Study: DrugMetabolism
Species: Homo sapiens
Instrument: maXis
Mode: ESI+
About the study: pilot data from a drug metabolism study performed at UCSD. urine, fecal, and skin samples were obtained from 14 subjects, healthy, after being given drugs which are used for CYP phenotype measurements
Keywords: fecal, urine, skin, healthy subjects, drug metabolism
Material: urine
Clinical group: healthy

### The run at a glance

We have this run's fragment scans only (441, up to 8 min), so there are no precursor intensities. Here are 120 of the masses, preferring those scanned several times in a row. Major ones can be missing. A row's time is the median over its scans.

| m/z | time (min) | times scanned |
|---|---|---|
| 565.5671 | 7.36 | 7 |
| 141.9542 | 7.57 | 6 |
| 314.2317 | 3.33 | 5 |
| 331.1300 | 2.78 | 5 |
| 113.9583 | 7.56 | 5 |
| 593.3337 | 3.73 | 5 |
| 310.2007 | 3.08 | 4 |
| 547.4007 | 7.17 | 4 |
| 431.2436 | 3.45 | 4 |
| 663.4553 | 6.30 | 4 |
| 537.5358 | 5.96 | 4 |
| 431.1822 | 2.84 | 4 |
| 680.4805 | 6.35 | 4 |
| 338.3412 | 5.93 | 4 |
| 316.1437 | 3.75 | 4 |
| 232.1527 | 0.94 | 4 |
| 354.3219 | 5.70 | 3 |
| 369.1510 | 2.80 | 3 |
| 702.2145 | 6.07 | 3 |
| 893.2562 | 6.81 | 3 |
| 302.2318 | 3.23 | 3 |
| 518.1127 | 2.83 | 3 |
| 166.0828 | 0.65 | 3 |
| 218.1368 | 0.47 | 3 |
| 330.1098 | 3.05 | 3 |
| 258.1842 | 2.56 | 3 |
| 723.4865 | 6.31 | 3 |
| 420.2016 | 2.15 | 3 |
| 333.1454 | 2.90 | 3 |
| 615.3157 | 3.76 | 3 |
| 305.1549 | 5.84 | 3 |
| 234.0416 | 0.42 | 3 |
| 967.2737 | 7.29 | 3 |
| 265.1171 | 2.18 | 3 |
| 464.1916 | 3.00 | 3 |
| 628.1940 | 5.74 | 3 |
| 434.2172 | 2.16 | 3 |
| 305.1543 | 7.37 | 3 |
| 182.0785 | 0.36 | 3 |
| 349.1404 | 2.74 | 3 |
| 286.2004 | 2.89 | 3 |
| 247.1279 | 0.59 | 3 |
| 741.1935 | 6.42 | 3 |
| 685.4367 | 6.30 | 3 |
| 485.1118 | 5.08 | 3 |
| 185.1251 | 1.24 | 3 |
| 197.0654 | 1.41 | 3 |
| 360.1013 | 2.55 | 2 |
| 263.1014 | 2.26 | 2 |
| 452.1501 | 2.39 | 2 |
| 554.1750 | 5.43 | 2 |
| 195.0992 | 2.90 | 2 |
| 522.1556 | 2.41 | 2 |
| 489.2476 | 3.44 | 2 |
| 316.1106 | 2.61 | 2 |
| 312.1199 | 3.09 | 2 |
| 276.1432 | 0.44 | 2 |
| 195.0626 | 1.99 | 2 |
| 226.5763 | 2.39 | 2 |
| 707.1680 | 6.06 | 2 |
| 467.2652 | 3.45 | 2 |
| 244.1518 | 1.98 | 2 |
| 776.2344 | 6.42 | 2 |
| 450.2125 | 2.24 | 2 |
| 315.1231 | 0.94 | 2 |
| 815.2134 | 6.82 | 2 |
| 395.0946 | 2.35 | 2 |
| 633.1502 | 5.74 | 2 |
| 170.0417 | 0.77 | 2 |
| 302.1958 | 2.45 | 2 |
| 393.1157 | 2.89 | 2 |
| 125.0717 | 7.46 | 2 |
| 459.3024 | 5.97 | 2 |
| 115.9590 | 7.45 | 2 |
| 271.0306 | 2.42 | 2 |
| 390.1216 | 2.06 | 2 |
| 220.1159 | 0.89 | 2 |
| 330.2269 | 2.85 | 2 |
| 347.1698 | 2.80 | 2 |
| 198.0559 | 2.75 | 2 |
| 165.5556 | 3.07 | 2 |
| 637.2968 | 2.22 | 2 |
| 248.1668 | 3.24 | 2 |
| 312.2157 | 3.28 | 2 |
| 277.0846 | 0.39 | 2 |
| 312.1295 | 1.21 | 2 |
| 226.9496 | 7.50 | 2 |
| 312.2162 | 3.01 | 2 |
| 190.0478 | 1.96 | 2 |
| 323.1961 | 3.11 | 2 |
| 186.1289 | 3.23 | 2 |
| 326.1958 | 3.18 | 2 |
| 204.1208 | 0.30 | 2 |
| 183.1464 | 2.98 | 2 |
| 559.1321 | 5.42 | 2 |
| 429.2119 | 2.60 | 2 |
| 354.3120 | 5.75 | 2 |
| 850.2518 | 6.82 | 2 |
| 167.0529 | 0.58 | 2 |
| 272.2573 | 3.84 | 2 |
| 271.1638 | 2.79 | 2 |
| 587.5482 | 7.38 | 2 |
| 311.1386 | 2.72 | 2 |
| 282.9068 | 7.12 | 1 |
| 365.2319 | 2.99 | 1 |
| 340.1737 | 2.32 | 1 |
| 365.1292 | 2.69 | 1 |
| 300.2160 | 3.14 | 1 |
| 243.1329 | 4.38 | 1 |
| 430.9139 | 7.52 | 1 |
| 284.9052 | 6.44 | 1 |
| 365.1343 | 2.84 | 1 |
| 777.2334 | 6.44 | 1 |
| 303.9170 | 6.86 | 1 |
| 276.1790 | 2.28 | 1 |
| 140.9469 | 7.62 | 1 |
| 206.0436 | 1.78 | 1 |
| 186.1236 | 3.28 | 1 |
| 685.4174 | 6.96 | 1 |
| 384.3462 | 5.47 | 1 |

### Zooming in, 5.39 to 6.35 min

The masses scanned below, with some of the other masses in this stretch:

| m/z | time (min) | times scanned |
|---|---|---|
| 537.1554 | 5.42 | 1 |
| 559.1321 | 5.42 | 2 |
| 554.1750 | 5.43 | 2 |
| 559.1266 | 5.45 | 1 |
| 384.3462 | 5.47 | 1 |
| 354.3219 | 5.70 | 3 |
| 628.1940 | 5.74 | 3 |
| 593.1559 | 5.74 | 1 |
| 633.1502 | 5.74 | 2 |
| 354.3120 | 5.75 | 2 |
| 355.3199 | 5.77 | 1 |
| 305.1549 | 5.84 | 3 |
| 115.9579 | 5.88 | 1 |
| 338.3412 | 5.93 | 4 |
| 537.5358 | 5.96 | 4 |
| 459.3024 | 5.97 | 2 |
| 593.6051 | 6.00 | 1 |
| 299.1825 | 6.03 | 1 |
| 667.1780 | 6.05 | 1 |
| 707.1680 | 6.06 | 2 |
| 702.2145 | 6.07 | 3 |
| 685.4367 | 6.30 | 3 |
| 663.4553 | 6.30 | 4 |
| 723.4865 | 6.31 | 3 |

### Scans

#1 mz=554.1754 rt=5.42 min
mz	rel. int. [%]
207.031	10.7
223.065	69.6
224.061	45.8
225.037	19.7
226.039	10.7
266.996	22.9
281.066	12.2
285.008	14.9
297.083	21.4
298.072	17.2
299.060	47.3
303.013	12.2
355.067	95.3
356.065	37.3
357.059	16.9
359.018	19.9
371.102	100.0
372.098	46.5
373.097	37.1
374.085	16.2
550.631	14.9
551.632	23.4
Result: Reads as siloxane background ion.

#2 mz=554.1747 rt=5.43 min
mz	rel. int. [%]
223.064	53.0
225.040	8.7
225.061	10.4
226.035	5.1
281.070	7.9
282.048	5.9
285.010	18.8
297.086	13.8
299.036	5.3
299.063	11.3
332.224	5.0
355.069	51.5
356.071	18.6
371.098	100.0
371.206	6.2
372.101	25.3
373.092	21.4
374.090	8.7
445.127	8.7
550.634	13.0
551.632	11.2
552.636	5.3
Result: Reads as siloxane background ion.

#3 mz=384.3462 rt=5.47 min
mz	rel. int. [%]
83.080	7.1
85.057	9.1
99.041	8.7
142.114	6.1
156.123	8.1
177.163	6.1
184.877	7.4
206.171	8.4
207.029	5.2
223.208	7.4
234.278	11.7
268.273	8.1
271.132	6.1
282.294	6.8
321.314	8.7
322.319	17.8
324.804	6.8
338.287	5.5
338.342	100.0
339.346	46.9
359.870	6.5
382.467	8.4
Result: Best ion formula, uncertain: C23H46NO3+.
Annotated peaks: 177.163 C13H21+ | 321.314 C22H41O+ loss of CH5NO2 | 338.342 C22H44NO+ loss of CH2O2

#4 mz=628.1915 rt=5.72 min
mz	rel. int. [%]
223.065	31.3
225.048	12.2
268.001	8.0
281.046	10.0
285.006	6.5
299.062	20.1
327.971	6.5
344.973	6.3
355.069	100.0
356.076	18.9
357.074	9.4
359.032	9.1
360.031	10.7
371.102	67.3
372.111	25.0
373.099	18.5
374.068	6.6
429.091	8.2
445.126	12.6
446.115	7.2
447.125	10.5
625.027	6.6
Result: Reads as siloxane background ion.

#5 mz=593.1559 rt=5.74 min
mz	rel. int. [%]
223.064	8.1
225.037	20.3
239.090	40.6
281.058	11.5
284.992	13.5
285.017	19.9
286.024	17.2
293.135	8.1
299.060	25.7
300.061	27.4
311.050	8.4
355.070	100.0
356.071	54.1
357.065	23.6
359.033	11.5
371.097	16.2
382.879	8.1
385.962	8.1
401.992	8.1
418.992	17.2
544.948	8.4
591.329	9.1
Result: Reads as siloxane background ion. A better scan would help confirm this.

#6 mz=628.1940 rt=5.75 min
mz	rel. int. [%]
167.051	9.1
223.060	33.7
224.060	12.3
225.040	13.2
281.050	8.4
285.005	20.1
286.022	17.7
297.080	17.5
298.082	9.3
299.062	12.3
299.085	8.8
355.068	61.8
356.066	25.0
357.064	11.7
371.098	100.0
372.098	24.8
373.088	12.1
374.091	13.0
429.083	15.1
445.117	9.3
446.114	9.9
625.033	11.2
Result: Reads as siloxane background ion.

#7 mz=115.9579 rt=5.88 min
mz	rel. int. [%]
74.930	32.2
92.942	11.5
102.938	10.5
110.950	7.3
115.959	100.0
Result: Reads as inorganic or metal-containing ion.

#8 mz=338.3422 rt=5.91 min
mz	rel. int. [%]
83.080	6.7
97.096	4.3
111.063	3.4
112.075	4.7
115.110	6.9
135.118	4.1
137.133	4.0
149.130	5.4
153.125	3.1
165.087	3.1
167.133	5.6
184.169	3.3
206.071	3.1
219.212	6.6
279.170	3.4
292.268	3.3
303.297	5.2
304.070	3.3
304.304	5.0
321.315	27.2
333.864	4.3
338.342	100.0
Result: Best ion formula, uncertain: C22H44NO+.

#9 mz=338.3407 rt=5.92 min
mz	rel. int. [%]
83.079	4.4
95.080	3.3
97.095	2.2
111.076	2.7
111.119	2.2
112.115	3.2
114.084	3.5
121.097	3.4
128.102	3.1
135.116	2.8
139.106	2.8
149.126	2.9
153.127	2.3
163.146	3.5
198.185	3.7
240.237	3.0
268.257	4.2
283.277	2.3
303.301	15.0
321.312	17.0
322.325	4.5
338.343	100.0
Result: Probably FA 22:1 amide, C22H43NO, as [M+H]+.

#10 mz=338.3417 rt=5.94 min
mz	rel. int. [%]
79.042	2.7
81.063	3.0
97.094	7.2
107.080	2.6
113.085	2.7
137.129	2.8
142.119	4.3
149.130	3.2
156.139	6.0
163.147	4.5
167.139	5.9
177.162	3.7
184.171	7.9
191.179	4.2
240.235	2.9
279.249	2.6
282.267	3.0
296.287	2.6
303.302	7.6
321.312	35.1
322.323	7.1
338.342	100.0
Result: Tentatively the lipid FA 22:1 amide (C22H43NO, [M+H]+).
Annotated peaks: 156.139 C9H18NO+ loss of C13H26 | 163.147 C12H19+ | 177.162 C13H21+ | 303.302 C22H39+ loss of H2O + NH3 | 321.312 C22H41O+ loss of NH3 | 338.342 C22H44NO+ (precursor)

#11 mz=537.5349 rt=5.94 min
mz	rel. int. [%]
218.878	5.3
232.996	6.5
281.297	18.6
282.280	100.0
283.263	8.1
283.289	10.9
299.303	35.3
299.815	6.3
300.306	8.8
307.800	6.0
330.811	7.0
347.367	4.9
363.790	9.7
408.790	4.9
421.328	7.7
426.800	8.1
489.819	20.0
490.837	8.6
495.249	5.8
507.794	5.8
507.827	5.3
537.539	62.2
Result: Best ion formula, uncertain: C34H69N2O2+.
Chance of each structure for C34H68N2O2 [M+H]+: N-[2-(hexadecanoylamino)ethyl]hexadecanamide, CCCCCCCCCCCCCCCC(=O)NCCNC(=O)CCCCCCCCCCCCCCC, p=23% | 2-hexyl-N-[2-(2-hexyldecanoylamino)ethyl]decanamide, CCCCCCCCC(CCCCCC)C(=O)NCCNC(=O)C(CCCCCC)CCCCCCCC, p=4% | something else, p=73%
Annotated peaks: 281.297 C18H37N2+ | 282.280 C18H36NO+ | 283.263 C18H35O2+ | 299.303 C18H39N2O+ | 347.367 C25H47+ loss of C9H22N2O2 | 537.539 C34H69N2O2+ (precursor)

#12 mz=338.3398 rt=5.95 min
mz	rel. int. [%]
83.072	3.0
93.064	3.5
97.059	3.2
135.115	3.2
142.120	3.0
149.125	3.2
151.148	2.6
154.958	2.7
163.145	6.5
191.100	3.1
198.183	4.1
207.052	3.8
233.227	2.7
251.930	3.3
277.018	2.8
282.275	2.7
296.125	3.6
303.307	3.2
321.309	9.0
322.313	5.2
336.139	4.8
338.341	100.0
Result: Composition C22H44NO+; not identified further. A better scan would help confirm this.

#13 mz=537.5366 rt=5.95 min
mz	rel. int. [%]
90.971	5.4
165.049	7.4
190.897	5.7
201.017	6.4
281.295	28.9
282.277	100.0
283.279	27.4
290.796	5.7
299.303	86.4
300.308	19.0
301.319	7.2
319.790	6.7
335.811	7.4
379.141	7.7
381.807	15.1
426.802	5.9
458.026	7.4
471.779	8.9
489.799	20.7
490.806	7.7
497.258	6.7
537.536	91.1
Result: Best ion formula, uncertain: C34H69N2O2+. Class: Fatty Acyls.
Chance of each structure for C34H68N2O2 [M+H]+: N-[2-(hexadecanoylamino)ethyl]hexadecanamide, CCCCCCCCCCCCCCCC(=O)NCCNC(=O)CCCCCCCCCCCCCCC, p=23% | something else, p=77%
Annotated peaks: 281.295 C18H37N2+ | 282.277 C18H36NO+ | 299.303 C18H39N2O+ | 301.319 C18H41N2O+ | 537.536 C34H69N2O2+ (precursor)

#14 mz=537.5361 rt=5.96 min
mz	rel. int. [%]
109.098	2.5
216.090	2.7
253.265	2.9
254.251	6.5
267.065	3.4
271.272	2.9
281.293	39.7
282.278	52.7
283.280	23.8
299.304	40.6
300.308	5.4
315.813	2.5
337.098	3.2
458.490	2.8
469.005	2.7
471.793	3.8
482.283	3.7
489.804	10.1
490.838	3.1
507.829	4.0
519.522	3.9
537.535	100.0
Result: Tentatively N-[2-(hexadecanoylamino)ethyl]hexadecanamide, CCCCCCCCCCCCCCCC(=O)NCCNC(=O)CCCCCCCCCCCCCCC or a related isomer (C34H68N2O2, [M+H]+). Class: Fatty Acyls. A better scan would help confirm this.
Annotated peaks: 271.272 C16H35N2O+ | 281.293 C18H37N2+ | 282.278 C18H36NO+ | 299.304 C18H39N2O+ | 519.522 C34H67N2O+ loss of H2O | 537.535 C34H69N2O2+ (precursor)

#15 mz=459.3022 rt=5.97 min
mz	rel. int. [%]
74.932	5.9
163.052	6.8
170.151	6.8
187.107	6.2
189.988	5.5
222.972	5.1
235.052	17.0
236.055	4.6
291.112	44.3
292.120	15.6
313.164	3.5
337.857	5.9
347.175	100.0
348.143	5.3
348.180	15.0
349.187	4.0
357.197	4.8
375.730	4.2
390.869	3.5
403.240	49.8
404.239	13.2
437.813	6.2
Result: C28H44O3P+; most likely C28H43O3P as [M+H]+. No structure assigned. Class: Benzene and substituted derivatives.
Chance of each structure for C28H43O3P [M+H]+: bis(2,4-ditert-butylphenyl) hydrogen phosphite, CC(C)(C)c1ccc(OP(O)Oc2ccc(C(C)(C)C)cc2C(C)(C)C)c(C(C)(C)C)c1, p=49% | bis(3,5-ditert-butylphenyl) hydrogen phosphite, CC(C)(C)c1cc(OP(O)Oc2cc(C(C)(C)C)cc(C(C)(C)C)c2)cc(C(C)(C)C)c1, p=3% | bis(3,4-ditert-butylphenyl) hydrogen phosphite, CC(C)(C)c1ccc(OP(O)Oc2ccc(C(C)(C)C)c(C(C)(C)C)c2)cc1C(C)(C)C, p=3% | something else, p=45%
Annotated peaks: 291.112 C16H20O3P+ loss of C12H24 | 347.175 C20H28O3P+ loss of C8H16 | 403.240 C24H36O3P+ loss of C4H8

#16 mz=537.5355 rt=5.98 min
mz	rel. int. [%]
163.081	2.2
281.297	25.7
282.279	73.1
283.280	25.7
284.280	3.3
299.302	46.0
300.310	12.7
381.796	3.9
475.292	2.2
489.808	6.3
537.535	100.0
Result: Tentatively N-[2-(hexadecanoylamino)ethyl]hexadecanamide, CCCCCCCCCCCCCCCC(=O)NCCNC(=O)CCCCCCCCCCCCCCC or a related isomer (C34H68N2O2, [M+H]+). Class: Fatty Acyls.
Annotated peaks: 281.297 C18H37N2+ | 282.279 C18H36NO+ | 299.302 C18H39N2O+ | 537.535 C34H69N2O2+ (precursor)

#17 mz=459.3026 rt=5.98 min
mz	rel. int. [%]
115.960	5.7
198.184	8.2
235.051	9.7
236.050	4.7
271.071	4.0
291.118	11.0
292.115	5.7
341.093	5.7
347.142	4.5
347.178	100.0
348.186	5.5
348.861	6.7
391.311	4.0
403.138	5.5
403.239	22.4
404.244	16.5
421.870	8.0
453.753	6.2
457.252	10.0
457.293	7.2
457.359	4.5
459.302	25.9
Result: C28H44O3P+; most likely C28H43O3P as [M+H]+. No structure assigned. Class: Benzene and substituted derivatives. A better scan would help confirm this.
Chance of each structure for C28H43O3P [M+H]+: bis(2,4-ditert-butylphenyl) hydrogen phosphite, CC(C)(C)c1ccc(OP(O)Oc2ccc(C(C)(C)C)cc2C(C)(C)C)c(C(C)(C)C)c1, p=44% | bis(3,5-ditert-butylphenyl) hydrogen phosphite, CC(C)(C)c1cc(OP(O)Oc2cc(C(C)(C)C)cc(C(C)(C)C)c2)cc(C(C)(C)C)c1, p=3% | bis(3,4-ditert-butylphenyl) hydrogen phosphite, CC(C)(C)c1ccc(OP(O)Oc2ccc(C(C)(C)C)c(C(C)(C)C)c2)cc1C(C)(C)C, p=3% | something else, p=50%
Annotated peaks: 347.178 C20H28O3P+ loss of C8H16 | 403.239 C24H36O3P+ loss of C4H8 | 459.302 C28H44O3P+ (precursor)

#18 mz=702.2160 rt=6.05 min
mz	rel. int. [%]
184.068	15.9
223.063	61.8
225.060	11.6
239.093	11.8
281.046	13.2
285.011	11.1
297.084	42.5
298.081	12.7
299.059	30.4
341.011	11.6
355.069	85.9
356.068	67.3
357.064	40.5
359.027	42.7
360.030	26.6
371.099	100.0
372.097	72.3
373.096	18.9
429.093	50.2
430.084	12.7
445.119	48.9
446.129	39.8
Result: Reads as siloxane background ion.

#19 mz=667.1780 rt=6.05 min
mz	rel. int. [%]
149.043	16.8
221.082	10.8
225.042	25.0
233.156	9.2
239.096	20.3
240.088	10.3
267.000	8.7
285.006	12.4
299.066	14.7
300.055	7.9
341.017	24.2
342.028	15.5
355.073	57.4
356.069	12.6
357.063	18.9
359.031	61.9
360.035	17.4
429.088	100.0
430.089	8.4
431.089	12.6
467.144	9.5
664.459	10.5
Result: Reads as siloxane background ion.

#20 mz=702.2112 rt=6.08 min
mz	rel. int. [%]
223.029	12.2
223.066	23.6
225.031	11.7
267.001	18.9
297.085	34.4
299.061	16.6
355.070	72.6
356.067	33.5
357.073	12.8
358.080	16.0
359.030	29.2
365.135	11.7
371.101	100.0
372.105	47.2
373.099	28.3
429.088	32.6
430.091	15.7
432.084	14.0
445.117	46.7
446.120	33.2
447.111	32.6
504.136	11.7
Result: Reads as siloxane background ion.

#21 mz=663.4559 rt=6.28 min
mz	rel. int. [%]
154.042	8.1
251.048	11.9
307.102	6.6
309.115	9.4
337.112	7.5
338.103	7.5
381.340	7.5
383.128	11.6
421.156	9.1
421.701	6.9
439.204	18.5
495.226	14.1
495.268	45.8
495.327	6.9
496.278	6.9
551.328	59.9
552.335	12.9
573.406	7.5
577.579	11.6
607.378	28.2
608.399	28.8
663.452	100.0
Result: C42H64O4P+; most likely C42H63O4P as [M+H]+. No structure assigned. Class: Organic phosphoric acids and derivatives.
Chance of each structure for C42H63O4P [M+H]+: Tris(2,4-di-tert-butylphenyl)phosphate, CC(C)(C)c1ccc(OP(=O)(Oc2ccc(C(C)(C)C)cc2C(C)(C)C)Oc2ccc(C(C)(C)C)cc2C(C)(C)C)c(C(C)(C)C)c1, p=47% | tris(2,6-ditert-butylphenyl) phosphate, CC(C)(C)c1cccc(C(C)(C)C)c1OP(=O)(Oc1c(C(C)(C)C)cccc1C(C)(C)C)Oc1c(C(C)(C)C)cccc1C(C)(C)C, p=4% | tris(2,5-ditert-butylphenyl) phosphate, CC(C)(C)c1ccc(C(C)(C)C)c(OP(=O)(Oc2cc(C(C)(C)C)ccc2C(C)(C)C)Oc2cc(C(C)(C)C)ccc2C(C)(C)C)c1, p=4% | something else, p=45%
Annotated peaks: 439.204 C26H32O4P+ | 495.268 C30H40O4P+ loss of C12H24 | 551.328 C34H48O4P+ loss of C8H16 | 663.452 C42H64O4P+ (precursor)

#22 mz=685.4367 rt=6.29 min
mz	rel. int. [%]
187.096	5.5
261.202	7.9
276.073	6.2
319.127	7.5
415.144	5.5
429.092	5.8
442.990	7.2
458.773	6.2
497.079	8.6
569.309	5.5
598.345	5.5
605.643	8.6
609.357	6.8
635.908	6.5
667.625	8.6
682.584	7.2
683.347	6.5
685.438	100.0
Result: Appears at about the same time as scan 21, and the two masses fit one molecule, C42H63O4P, as [M+H]+ there and [M+Na]+ here. So this ion is probably C42H63NaO4P+.

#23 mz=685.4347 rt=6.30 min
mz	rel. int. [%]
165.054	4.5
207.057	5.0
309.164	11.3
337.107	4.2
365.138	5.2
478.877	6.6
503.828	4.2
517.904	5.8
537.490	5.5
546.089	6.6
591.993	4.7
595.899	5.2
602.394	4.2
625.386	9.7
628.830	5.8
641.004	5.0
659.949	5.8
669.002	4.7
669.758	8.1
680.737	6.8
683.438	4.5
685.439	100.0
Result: Comes out with scan 21, and together they fit one molecule, C42H63O4P, as [M+H]+ there and [M+Na]+ here. So this ion is probably C42H63NaO4P+.

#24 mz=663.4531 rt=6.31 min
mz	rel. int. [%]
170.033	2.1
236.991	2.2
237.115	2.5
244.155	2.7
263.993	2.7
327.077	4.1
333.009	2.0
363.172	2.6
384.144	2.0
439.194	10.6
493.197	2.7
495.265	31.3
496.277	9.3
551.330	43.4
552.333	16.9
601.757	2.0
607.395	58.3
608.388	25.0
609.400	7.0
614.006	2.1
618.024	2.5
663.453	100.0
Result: Likely Tris(2,4-di-tert-butylphenyl)phosphate, CC(C)(C)c1ccc(OP(=O)(Oc2ccc(C(C)(C)C)cc2C(C)(C)C)Oc2ccc(C(C)(C)C)cc2C(C)(C)C)c(C(C)(C)C)c1 (C42H63O4P, [M+H]+).
Chance of each structure for C42H63O4P [M+H]+: Tris(2,4-di-tert-butylphenyl)phosphate, CC(C)(C)c1ccc(OP(=O)(Oc2ccc(C(C)(C)C)cc2C(C)(C)C)Oc2ccc(C(C)(C)C)cc2C(C)(C)C)c(C(C)(C)C)c1, p=85% | something else, p=15%
Annotated peaks: 495.265 C30H40O4P+ loss of C12H24 | 551.330 C34H48O4P+ loss of C8H16 | 609.400 C38H58O4P+ loss of C4H6 | 663.453 C42H64O4P+ (precursor)

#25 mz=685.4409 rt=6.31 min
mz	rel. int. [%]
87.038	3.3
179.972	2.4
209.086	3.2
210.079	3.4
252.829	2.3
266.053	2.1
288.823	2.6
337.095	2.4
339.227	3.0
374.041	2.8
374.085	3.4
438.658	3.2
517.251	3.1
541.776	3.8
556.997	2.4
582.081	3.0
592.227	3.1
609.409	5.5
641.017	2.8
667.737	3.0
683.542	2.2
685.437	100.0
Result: Comes out with scan 24, and the two masses fit one molecule, C42H63O4P, as [M+H]+ there and [M+Na]+ here. So this ion is probably C42H63NaO4P+.

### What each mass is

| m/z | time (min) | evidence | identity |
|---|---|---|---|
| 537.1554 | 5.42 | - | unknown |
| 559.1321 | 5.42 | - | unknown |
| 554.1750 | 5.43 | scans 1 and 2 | probably a siloxane background ion |
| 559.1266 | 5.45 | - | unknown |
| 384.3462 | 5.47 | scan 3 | tentatively C23H46NO3+ |
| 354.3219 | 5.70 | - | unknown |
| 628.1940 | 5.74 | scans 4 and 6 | probably a siloxane background ion |
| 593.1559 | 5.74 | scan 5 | probably a siloxane background ion |
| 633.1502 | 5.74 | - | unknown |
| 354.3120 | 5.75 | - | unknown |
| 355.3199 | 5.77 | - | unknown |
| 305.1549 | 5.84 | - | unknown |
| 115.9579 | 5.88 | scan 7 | probably an inorganic or metal-containing ion |
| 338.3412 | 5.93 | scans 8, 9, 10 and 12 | likely FA 22:1 amide, C22H43NO [M+H]+, usually a lab contaminant |
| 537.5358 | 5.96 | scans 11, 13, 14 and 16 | tentatively N-[2-(hexadecanoylamino)ethyl]hexadecanamide or an isomer, C34H68N2O2 [M+H]+, usually a lab contaminant |
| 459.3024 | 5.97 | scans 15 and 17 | probably C28H43O3P [M+H]+ |
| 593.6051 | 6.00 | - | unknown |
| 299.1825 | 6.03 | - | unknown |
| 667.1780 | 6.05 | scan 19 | probably a siloxane background ion |
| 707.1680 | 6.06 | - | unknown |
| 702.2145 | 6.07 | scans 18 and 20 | probably a siloxane background ion |
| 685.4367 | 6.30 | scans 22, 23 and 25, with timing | probably [M+Na]+ of the molecule that gives 663.4553 (likely Tris(2,4-di-tert-butylphenyl)phosphate), usually a lab contaminant |
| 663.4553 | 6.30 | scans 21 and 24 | likely Tris(2,4-di-tert-butylphenyl)phosphate, C42H63O4P [M+H]+, usually a lab contaminant |
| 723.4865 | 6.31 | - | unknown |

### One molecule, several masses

- At 6.30 min, 2 masses probably come from one molecule, likely Tris(2,4-di-tert-butylphenyl)phosphate (C42H63O4P), usually a lab contaminant: 663.4553 [M+H]+ and 685.4367 [M+Na]+.